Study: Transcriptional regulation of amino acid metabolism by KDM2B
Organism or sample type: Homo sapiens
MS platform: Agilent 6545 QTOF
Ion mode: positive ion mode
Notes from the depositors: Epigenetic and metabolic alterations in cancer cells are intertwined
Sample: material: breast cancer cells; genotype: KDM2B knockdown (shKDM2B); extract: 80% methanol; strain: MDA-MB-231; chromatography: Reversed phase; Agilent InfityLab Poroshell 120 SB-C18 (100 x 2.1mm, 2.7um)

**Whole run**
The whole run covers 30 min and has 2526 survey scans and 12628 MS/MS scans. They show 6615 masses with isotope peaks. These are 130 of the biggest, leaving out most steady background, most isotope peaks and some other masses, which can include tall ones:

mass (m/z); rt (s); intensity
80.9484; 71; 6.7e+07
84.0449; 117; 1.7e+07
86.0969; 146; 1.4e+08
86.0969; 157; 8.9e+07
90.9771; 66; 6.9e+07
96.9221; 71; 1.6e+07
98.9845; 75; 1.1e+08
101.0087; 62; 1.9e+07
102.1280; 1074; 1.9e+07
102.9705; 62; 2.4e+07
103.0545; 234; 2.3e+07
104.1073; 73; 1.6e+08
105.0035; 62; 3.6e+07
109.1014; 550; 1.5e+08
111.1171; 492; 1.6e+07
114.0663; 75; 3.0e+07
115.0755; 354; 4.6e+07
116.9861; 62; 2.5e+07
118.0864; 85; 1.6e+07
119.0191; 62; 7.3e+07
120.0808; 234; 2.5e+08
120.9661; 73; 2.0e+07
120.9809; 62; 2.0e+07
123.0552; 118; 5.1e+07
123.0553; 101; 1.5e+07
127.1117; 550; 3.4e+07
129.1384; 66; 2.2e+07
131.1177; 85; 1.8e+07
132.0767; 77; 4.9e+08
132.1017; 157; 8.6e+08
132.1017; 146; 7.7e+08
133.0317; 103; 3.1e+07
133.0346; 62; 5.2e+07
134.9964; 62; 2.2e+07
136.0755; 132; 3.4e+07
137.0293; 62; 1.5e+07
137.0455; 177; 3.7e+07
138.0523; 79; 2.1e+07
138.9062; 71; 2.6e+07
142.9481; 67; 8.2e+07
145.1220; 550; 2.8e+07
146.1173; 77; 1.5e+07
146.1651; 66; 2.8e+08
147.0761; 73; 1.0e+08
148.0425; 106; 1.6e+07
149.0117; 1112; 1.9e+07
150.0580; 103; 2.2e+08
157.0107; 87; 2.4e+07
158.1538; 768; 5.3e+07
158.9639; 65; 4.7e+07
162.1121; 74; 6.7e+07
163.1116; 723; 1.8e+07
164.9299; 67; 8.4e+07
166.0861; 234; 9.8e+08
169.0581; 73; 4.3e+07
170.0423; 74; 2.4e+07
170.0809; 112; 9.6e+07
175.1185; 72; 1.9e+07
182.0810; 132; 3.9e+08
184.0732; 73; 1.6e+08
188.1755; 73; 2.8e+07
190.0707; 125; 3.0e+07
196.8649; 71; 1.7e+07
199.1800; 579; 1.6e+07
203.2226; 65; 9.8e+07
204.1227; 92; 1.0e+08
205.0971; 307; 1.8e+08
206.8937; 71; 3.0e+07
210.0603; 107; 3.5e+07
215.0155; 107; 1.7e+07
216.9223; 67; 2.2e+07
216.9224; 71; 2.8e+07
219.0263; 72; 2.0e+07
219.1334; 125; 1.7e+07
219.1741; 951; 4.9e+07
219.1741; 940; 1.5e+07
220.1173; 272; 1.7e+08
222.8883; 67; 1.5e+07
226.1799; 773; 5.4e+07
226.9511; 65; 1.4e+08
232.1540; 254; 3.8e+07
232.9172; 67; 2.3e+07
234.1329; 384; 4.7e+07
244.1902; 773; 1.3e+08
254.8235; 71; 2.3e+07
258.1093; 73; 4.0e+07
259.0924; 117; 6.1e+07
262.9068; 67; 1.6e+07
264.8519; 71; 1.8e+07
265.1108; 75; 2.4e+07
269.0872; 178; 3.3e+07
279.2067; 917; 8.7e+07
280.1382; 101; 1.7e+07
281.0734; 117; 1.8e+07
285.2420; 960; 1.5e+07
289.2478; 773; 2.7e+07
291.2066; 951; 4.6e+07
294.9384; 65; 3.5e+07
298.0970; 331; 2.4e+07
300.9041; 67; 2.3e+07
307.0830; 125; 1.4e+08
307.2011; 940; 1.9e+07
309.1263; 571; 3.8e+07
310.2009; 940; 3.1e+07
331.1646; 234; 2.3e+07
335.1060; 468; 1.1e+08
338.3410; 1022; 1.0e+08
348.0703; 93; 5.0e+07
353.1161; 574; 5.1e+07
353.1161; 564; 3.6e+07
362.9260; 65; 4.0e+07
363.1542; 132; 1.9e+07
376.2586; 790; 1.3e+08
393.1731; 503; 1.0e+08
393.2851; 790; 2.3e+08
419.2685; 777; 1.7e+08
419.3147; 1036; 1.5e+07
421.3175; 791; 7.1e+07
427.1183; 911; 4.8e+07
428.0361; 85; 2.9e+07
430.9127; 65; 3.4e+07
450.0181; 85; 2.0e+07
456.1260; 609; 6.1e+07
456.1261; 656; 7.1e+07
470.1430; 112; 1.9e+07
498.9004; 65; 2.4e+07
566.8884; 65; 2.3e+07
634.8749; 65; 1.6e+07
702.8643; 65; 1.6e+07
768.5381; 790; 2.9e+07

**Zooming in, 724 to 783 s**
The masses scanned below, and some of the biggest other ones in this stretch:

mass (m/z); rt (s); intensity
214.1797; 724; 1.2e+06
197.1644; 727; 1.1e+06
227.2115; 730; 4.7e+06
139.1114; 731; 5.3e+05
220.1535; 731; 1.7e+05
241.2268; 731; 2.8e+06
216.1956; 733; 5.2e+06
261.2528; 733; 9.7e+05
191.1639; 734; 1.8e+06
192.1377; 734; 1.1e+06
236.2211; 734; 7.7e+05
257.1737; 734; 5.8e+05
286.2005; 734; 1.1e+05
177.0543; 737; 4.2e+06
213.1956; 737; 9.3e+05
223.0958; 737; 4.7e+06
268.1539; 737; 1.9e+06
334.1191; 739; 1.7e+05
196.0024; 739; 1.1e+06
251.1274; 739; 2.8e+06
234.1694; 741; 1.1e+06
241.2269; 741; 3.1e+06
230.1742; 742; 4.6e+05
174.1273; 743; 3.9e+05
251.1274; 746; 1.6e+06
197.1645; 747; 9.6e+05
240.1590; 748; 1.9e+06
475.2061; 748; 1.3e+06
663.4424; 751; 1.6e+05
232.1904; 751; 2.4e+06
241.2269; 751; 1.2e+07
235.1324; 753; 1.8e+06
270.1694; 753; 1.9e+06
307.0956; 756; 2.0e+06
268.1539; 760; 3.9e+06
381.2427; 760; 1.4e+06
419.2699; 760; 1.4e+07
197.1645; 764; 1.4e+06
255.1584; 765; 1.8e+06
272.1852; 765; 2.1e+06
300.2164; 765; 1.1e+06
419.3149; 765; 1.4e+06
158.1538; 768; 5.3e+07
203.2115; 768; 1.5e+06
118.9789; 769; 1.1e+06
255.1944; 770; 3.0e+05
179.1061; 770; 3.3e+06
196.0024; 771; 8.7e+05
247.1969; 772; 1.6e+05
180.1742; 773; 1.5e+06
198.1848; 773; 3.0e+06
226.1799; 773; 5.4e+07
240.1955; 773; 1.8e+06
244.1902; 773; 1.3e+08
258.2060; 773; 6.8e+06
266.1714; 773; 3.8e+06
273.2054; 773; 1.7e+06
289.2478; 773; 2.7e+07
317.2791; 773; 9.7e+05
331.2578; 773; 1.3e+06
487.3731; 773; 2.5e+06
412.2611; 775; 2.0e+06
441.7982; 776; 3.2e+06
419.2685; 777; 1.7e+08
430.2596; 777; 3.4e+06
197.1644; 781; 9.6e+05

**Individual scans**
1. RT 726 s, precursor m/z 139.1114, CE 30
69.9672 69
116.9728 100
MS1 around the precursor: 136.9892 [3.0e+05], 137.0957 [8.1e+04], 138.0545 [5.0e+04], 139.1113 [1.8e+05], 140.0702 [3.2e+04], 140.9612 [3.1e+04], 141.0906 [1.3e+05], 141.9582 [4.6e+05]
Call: The ion is C9H15O+. A better scan would help confirm this.

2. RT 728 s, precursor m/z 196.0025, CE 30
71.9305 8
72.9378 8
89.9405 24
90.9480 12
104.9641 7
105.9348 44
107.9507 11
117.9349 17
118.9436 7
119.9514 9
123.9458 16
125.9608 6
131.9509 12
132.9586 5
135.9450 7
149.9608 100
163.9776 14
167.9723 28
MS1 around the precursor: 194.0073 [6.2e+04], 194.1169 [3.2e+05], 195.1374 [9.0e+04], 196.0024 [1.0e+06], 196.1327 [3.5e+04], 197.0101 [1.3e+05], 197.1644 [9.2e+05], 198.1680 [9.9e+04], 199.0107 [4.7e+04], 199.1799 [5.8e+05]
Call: Likely inorganic or metal-containing ion. (p = 0.80)

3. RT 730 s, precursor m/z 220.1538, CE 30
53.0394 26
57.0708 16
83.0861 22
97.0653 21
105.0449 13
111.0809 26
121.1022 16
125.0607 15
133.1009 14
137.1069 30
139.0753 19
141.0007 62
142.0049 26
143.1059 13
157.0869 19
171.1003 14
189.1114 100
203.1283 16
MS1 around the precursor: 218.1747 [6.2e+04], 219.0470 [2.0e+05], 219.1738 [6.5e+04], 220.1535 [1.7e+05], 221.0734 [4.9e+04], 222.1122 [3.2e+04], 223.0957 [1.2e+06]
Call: C10H22NO4+; most likely C10H18O4 as [M+NH4]+. No structure assigned.

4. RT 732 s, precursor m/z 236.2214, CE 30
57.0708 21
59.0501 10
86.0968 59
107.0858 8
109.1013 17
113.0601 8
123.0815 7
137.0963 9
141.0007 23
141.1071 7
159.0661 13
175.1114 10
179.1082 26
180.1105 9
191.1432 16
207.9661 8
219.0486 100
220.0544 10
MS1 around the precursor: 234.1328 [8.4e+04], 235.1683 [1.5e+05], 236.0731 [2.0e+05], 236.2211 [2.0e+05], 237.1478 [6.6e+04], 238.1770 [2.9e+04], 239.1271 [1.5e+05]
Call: Not annotated.

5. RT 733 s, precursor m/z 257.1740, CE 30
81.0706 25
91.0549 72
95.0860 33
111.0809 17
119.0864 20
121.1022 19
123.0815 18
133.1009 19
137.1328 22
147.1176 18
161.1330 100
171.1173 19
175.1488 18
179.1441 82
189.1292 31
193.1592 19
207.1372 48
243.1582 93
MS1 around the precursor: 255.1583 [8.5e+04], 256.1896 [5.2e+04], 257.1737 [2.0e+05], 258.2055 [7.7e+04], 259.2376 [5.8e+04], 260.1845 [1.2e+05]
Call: A weak lead: FA 13:2;O2 methyl ester, C14H24O4, [M+H]+. (p = 0.54).
Peak assignments:
- 81.0706 C6H9+
- 91.0549 C7H7+
- 95.0860 C7H11+
- 111.0809 C7H11O+
- 119.0864 C9H11+
- 121.1022 C9H13+
- 123.0815 C8H11O+
- 133.1009 C10H13+
- 137.1328 C10H17+
- 147.1176 C11H15+
- 161.1330 C12H17+
- 171.1173 C13H15+
- 175.1488 C13H19+
- 179.1441 C12H19O+
- 193.1592 C13H21O+

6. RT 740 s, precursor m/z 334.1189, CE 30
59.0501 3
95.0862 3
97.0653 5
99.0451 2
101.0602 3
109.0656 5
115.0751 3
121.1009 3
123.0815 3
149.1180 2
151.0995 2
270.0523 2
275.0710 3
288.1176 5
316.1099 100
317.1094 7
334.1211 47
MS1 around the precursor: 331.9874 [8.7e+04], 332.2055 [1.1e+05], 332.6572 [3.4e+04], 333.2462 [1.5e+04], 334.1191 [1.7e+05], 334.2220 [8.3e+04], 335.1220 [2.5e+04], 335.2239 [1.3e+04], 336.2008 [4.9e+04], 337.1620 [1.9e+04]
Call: Neutral losses: H2O to 316.1099. Ranked ion formulas (unconfirmed): C16H17FN3O4+ 0.79; C17H21NO4P+ 0.11. If right, neutral C16H16FN3O4, [M+H]+. Assuming C16H17FN3O4+: fragments: 316.1099 C16H15FN3O3+, 97.0653 C6H9O+.

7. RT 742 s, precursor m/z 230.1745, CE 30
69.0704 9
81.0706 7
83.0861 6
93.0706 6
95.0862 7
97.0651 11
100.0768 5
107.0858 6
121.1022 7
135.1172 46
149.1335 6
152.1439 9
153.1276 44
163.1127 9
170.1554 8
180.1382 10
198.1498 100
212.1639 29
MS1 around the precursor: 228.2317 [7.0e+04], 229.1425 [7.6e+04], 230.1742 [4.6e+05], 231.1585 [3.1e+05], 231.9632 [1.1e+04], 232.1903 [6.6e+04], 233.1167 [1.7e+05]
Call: C12H24NO3+; most likely C12H23NO3 as [M+H]+. No structure assigned. (p = 0.96). Likely class: Fatty Acyls.
Peak assignments:
- 69.0704 C5H9+
- 81.0706 C6H9+
- 83.0861 C6H11+
- 93.0706 C7H9+
- 95.0862 C7H11+
- 97.0651 C6H9O+
- 100.0768 C5H10NO+
- 107.0858 C8H11+
- 121.1022 C9H13+
- 135.1172 C10H15+
- 149.1335 C11H17+
- 152.1439 C10H18N+
- 153.1276 C10H17O+
- 163.1127 C11H15O+
- 170.1554 C10H20NO+
- 180.1382 C11H18NO+
- 198.1498 C11H20NO2+

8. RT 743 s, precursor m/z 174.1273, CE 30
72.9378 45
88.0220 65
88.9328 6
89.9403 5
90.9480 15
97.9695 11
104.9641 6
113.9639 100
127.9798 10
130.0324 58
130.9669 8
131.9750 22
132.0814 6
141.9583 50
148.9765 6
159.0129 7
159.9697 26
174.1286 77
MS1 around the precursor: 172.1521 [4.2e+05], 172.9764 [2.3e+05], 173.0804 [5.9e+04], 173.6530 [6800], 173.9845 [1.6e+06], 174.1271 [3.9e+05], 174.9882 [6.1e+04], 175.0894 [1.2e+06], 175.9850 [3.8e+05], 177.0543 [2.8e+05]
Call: The ion is C12H16N+. Another ion of the same compound would help confirm this. Much of the strong signal is not assigned to this ion. The spectrum may be mixed.

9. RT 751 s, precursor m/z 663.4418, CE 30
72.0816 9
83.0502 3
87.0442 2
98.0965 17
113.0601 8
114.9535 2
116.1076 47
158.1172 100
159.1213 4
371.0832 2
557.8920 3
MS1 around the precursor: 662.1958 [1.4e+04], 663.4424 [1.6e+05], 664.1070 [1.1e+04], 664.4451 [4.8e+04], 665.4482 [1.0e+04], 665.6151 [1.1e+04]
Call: Small ions: 116.1076 C6H14NO+, 113.0601 C6H9O2+, 98.0965 C6H12N+.

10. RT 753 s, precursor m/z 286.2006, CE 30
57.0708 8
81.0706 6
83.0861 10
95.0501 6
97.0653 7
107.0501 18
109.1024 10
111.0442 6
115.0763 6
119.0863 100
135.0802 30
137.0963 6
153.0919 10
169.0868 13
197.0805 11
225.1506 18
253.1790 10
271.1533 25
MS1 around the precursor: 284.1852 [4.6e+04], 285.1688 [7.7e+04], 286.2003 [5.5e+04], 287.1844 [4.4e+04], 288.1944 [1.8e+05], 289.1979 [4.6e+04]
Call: C15H28NO4+; most likely C15H24O4 as [M+NH4]+. No structure assigned. (p = 0.84).
Peak assignments:
- 57.0708 C4H9+
- 81.0706 C6H9+
- 83.0861 C6H11+
- 95.0501 C6H7O+
- 97.0653 C6H9O+
- 107.0501 C7H7O+
- 109.1024 C8H13+
- 111.0442 C6H7O2+
- 115.0763 C6H11O2+
- 119.0863 C9H11+
- 135.0802 C9H11O+
- 137.0963 C9H13O+
- 153.0919 C9H13O2+
- 169.0868 C9H13O3+

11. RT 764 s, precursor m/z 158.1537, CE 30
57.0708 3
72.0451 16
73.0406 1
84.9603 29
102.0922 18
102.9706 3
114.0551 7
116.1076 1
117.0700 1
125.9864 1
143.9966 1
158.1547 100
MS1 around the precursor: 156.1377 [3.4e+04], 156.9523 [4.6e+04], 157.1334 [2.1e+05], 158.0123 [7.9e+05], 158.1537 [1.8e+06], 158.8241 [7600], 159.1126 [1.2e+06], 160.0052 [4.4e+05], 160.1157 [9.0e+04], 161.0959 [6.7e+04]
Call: C9H20NO+; most likely C9H19NO as [M+H]+. No structure assigned. (p = 0.91).
Peak assignments:
- 57.0708 C4H9+
- 72.0451 C3H6NO+
- 102.0922 C5H12NO+
- 158.1547 C9H20NO+ precursor

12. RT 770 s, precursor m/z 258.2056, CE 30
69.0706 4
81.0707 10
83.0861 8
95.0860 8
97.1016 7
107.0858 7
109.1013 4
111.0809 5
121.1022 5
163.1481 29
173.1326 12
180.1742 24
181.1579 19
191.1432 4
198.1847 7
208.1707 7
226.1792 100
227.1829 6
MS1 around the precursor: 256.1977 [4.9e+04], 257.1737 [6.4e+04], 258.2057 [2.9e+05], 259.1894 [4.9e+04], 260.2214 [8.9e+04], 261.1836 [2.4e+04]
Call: The ion is C14H28NO3+.

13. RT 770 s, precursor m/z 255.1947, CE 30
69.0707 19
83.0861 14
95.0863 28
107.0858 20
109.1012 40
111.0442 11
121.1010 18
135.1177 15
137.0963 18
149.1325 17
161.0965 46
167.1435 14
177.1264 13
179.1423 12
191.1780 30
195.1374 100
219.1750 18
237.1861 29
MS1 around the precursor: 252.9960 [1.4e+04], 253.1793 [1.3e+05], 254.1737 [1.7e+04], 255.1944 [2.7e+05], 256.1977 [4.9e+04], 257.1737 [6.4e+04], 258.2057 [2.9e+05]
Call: C15H27O3+; most likely C15H26O3 as [M+H]+. No structure assigned. (p = 0.81).
Peak assignments:
- 69.0707 C5H9+
- 83.0861 C6H11+
- 95.0863 C7H11+
- 107.0858 C8H11+
- 109.1012 C8H13+
- 111.0442 C6H7O2+
- 121.1010 C9H13+
- 135.1177 C10H15+
- 137.0963 C9H13O+
- 149.1325 C11H17+
- 167.1435 C11H19O+
- 219.1750 C15H23O+
- 237.1861 C15H25O2+

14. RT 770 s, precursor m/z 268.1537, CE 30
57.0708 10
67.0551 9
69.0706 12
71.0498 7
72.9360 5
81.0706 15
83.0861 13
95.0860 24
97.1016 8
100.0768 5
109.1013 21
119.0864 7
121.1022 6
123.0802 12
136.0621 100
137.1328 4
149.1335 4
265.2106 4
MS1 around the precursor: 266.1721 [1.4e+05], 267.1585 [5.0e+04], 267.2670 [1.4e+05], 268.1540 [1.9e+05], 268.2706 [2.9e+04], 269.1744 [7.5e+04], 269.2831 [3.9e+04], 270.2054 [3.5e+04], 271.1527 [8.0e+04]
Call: Tentative composition C14H22NO4+. (p = 0.63).
Peak assignments:
- 57.0708 C4H9+
- 67.0551 C5H7+
- 69.0706 C5H9+
- 71.0498 C4H7O+
- 81.0706 C6H9+
- 83.0861 C6H11+
- 95.0860 C7H11+
- 97.1016 C7H13+
- 109.1013 C8H13+
- 119.0864 C9H11+
- 121.1022 C9H13+
- 123.0802 C8H11O+
- 149.1335 C11H17+

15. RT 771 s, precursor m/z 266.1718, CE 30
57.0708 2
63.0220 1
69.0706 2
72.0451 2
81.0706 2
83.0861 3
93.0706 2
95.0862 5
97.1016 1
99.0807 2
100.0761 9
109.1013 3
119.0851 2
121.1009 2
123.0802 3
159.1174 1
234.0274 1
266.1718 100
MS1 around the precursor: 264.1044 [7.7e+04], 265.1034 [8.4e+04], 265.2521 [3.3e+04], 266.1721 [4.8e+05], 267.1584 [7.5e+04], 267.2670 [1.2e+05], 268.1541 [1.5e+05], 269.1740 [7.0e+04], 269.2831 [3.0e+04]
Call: Small ions: 109.1013 C8H13+, 100.0761 C5H10NO+, 99.0807 C6H11O+, 97.1016 C7H13+, 95.0862 C7H11+, 83.0861 C6H11+, 81.0706 C6H9+, 72.0451 C3H6NO+, 69.0706 C5H9+. Ranked ion formulas (unconfirmed): C13H25NNaO3+ 0.10.

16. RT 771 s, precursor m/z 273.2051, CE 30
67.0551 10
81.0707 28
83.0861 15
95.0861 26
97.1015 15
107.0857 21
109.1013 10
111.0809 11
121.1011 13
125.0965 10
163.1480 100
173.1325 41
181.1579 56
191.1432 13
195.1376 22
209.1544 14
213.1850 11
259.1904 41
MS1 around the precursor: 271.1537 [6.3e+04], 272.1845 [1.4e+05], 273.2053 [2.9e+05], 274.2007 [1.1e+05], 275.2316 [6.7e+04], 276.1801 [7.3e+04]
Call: C15H29O4+; most likely C15H28O4 as [M+H]+. No structure assigned. (p = 0.97).
Peak assignments:
- 67.0551 C5H7+
- 81.0707 C6H9+
- 83.0861 C6H11+
- 95.0861 C7H11+
- 97.1015 C7H13+
- 107.0857 C8H11+
- 109.1013 C8H13+
- 111.0809 C7H11O+
- 121.1011 C9H13+
- 125.0965 C8H13O+
- 163.1480 C12H19+
- 173.1325 C13H17+
- 191.1432 C13H19O+
- 195.1376 C12H19O2+
- 209.1544 C13H21O2+
- 213.1850 C13H25O2+
- 259.1904 C14H27O4+
Chance of each structure for C15H28O4 [M+H]+:
- Dimethyl brassylate, COC(=O)CCCCCCCCCCCC(=O)OC 15%
- something else 85%

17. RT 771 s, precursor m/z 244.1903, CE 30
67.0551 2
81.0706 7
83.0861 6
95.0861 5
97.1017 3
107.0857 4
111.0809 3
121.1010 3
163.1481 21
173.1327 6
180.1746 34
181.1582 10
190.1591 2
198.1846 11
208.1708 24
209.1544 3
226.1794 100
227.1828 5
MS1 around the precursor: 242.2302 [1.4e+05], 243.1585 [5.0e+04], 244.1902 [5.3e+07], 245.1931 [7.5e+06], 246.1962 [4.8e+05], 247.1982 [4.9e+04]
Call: C13H26NO3+; most likely C13H25NO3 as [M+H]+. No structure assigned.

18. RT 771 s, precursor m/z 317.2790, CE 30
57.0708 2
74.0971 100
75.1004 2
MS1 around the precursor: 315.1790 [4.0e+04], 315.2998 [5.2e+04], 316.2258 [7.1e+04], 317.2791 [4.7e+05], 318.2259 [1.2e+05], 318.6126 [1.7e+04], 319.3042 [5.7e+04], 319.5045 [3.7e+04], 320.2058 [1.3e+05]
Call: Tentative composition C17H37N2O3+. (p = 0.65).
Peak assignments:
- 74.0971 C4H12N+

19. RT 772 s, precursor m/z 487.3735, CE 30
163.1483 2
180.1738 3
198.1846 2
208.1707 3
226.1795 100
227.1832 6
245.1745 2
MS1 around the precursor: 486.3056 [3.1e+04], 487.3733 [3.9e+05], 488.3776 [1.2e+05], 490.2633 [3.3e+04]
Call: Appears at about the same time as scan 17, and together they fit one molecule, C13H25NO3, as [M+H]+ there and [2M+H]+ here. So this ion is probably C26H51N2O6+.

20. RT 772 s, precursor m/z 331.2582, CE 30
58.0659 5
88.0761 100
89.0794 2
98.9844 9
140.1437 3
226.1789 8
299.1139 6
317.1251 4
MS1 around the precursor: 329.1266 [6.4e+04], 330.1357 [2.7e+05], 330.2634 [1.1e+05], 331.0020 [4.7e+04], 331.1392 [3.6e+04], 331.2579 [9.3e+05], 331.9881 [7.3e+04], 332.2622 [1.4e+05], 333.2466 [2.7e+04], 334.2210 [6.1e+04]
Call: Small ions: 88.0761 C4H10NO+. Ranked ion formulas (unconfirmed): C17H35N2O4+ 0.48.

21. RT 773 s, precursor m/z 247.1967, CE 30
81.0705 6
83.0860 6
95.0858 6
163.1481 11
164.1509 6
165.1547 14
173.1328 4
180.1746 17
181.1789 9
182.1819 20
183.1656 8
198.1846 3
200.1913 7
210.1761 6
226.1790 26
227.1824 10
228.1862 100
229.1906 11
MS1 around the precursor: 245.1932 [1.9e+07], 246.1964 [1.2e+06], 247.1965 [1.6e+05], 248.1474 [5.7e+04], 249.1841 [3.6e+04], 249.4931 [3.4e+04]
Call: No confident match or formula.

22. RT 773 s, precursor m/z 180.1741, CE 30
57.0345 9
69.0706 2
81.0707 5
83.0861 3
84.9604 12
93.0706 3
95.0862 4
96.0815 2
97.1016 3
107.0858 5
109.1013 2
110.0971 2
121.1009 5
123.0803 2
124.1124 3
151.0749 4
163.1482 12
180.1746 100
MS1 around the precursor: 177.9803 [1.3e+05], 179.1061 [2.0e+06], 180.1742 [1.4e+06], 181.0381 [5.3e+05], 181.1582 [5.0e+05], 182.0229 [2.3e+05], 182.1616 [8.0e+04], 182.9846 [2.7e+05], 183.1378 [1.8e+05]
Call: Elutes with scan 17, whose fragments include this mass, so it may be a piece broken off in the ion source. From this scan alone: The ion is C12H22N+. May be an in-source fragment. (p = 1.00).
Peak assignments:
- 69.0706 C5H9+
- 81.0707 C6H9+
- 83.0861 C6H11+
- 93.0706 C7H9+
- 95.0862 C7H11+
- 96.0815 C6H10N+
- 97.1016 C7H13+
- 107.0858 C8H11+
- 109.1013 C8H13+
- 110.0971 C7H12N+
- 121.1009 C9H13+
- 124.1124 C8H14N+
- 163.1482 C12H19+
- 180.1746 C12H22N+ precursor

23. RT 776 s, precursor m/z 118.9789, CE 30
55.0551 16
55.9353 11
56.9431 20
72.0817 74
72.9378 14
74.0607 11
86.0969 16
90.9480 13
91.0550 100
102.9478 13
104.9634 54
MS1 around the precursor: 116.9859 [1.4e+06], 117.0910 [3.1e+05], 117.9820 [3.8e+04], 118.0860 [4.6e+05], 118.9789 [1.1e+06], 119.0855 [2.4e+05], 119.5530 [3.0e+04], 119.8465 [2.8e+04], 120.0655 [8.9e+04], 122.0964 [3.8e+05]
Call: Likely inorganic or metal-containing ion. A better scan would help confirm this. (p = 0.78)

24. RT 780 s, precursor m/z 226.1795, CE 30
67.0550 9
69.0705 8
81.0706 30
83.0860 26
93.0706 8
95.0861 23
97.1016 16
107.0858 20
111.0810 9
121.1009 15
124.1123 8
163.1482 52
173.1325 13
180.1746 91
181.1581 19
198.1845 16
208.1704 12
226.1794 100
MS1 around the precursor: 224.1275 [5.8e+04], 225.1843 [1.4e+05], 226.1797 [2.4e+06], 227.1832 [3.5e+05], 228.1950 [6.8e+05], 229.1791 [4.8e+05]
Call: Comes out with scan 17, and together they fit one molecule, C13H25NO3, as [M+H]+ there and [M+H-H2O]+ here. From this scan alone: Neutral losses: H2O to 208.1704, CH3NO to 181.1581, CH2O2 to 180.1746. Small ions: 163.1482 C12H19+, 124.1123 C8H14N+, 111.0810 C7H11O+, 107.0858 C8H11+, 97.1016 C7H13+, 95.0861 C7H11+, 93.0706 C7H9+, 83.0860 C6H11+, 81.0706 C6H9+, 69.0705 C5H9+.

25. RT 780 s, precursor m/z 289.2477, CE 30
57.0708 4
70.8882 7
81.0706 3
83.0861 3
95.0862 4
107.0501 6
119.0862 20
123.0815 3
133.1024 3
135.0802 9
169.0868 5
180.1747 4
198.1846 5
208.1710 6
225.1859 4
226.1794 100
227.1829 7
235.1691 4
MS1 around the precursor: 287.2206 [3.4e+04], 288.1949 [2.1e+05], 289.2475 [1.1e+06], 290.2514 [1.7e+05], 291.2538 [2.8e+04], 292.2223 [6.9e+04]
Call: Unknown.

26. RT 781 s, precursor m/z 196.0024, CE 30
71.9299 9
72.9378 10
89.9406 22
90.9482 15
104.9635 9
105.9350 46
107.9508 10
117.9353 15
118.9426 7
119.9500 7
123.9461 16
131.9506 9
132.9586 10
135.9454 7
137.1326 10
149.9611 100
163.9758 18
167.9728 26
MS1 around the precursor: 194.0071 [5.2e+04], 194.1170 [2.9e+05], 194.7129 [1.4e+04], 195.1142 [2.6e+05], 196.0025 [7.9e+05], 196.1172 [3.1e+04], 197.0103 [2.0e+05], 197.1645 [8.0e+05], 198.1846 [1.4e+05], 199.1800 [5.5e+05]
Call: Likely inorganic or metal-containing ion. (p = 0.80)

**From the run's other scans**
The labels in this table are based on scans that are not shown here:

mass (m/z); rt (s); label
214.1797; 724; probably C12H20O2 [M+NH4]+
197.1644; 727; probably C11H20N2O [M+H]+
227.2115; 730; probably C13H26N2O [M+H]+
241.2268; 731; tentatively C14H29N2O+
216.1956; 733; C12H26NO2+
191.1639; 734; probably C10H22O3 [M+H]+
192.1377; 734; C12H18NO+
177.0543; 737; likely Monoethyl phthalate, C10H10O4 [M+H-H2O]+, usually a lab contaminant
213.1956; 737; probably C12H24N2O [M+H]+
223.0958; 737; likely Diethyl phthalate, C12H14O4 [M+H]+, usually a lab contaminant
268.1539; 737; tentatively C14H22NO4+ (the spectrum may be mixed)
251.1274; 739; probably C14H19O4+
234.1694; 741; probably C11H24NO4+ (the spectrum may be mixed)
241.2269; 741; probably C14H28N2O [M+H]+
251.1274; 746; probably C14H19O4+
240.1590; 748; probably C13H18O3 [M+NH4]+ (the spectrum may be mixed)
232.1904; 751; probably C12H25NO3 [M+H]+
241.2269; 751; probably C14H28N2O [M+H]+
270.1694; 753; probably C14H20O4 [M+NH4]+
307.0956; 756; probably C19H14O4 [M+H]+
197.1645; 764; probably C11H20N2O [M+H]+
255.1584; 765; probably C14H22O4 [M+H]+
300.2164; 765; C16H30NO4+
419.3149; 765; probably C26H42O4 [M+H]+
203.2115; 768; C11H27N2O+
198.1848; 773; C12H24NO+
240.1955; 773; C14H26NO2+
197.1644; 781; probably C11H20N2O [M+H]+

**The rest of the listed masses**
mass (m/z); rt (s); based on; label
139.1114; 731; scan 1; probably C9H15O+
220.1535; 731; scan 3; probably C10H18O4 [M+NH4]+
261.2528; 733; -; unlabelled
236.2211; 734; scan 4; unlabelled
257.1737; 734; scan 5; tentatively FA 13:2;O2 methyl ester, C14H24O4 [M+H]+
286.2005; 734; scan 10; probably C15H24O4 [M+NH4]+
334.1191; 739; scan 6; unlabelled
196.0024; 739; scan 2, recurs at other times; probably an inorganic or metal-containing ion (perhaps background, or a peak's tail)
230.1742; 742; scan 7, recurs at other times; probably C12H23NO3 [M+H]+ (perhaps background, or a peak's tail)
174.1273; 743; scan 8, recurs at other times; probably C12H16N+ (the spectrum may be mixed) (perhaps background, or a peak's tail)
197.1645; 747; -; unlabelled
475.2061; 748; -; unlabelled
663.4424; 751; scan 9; unlabelled
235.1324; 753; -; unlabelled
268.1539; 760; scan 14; tentatively C14H22NO4+
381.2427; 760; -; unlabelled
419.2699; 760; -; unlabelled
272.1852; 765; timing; probably [M+NH4]+ of the molecule that gives 255.1584 (C14H22O4)
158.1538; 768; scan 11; probably C9H19NO [M+H]+
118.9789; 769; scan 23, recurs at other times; probably an inorganic or metal-containing ion (perhaps background, or a peak's tail)
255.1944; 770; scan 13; probably C15H26O3 [M+H]+
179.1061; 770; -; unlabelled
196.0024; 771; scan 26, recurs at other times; probably an inorganic or metal-containing ion (perhaps background, or a peak's tail)
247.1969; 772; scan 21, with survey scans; probably an isotope peak of 244.1902
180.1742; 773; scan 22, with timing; C12H22N+, probably an in-source fragment of the molecule that gives 244.1902 (C13H25NO3)
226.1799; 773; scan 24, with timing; probably [M+H-H2O]+ of the molecule that gives 244.1902 (C13H25NO3)
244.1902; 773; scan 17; probably C13H25NO3 [M+H]+
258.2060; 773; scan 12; probably C14H28NO3+
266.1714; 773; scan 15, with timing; probably [M+Na]+ of the molecule that gives 244.1902 (C13H25NO3)
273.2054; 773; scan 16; probably C15H28O4 [M+H]+
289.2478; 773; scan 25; unlabelled
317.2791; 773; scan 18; tentatively C17H37N2O3+
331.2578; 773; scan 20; unlabelled
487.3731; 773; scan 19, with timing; probably [2M+H]+ of the molecule that gives 244.1902 (C13H25NO3)
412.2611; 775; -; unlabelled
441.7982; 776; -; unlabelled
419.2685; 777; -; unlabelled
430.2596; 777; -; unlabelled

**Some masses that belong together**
- At 765 s, 2 masses probably come from one molecule, C14H22O4: 255.1584 [M+H]+ and 272.1852 [M+NH4]+.
- At 773 s, 5 masses probably come from one molecule, C13H25NO3: 244.1902 [M+H]+, 266.1714 [M+Na]+, 226.1799 [M+H-H2O]+, 487.3731 [2M+H]+ and 180.1742 fragment.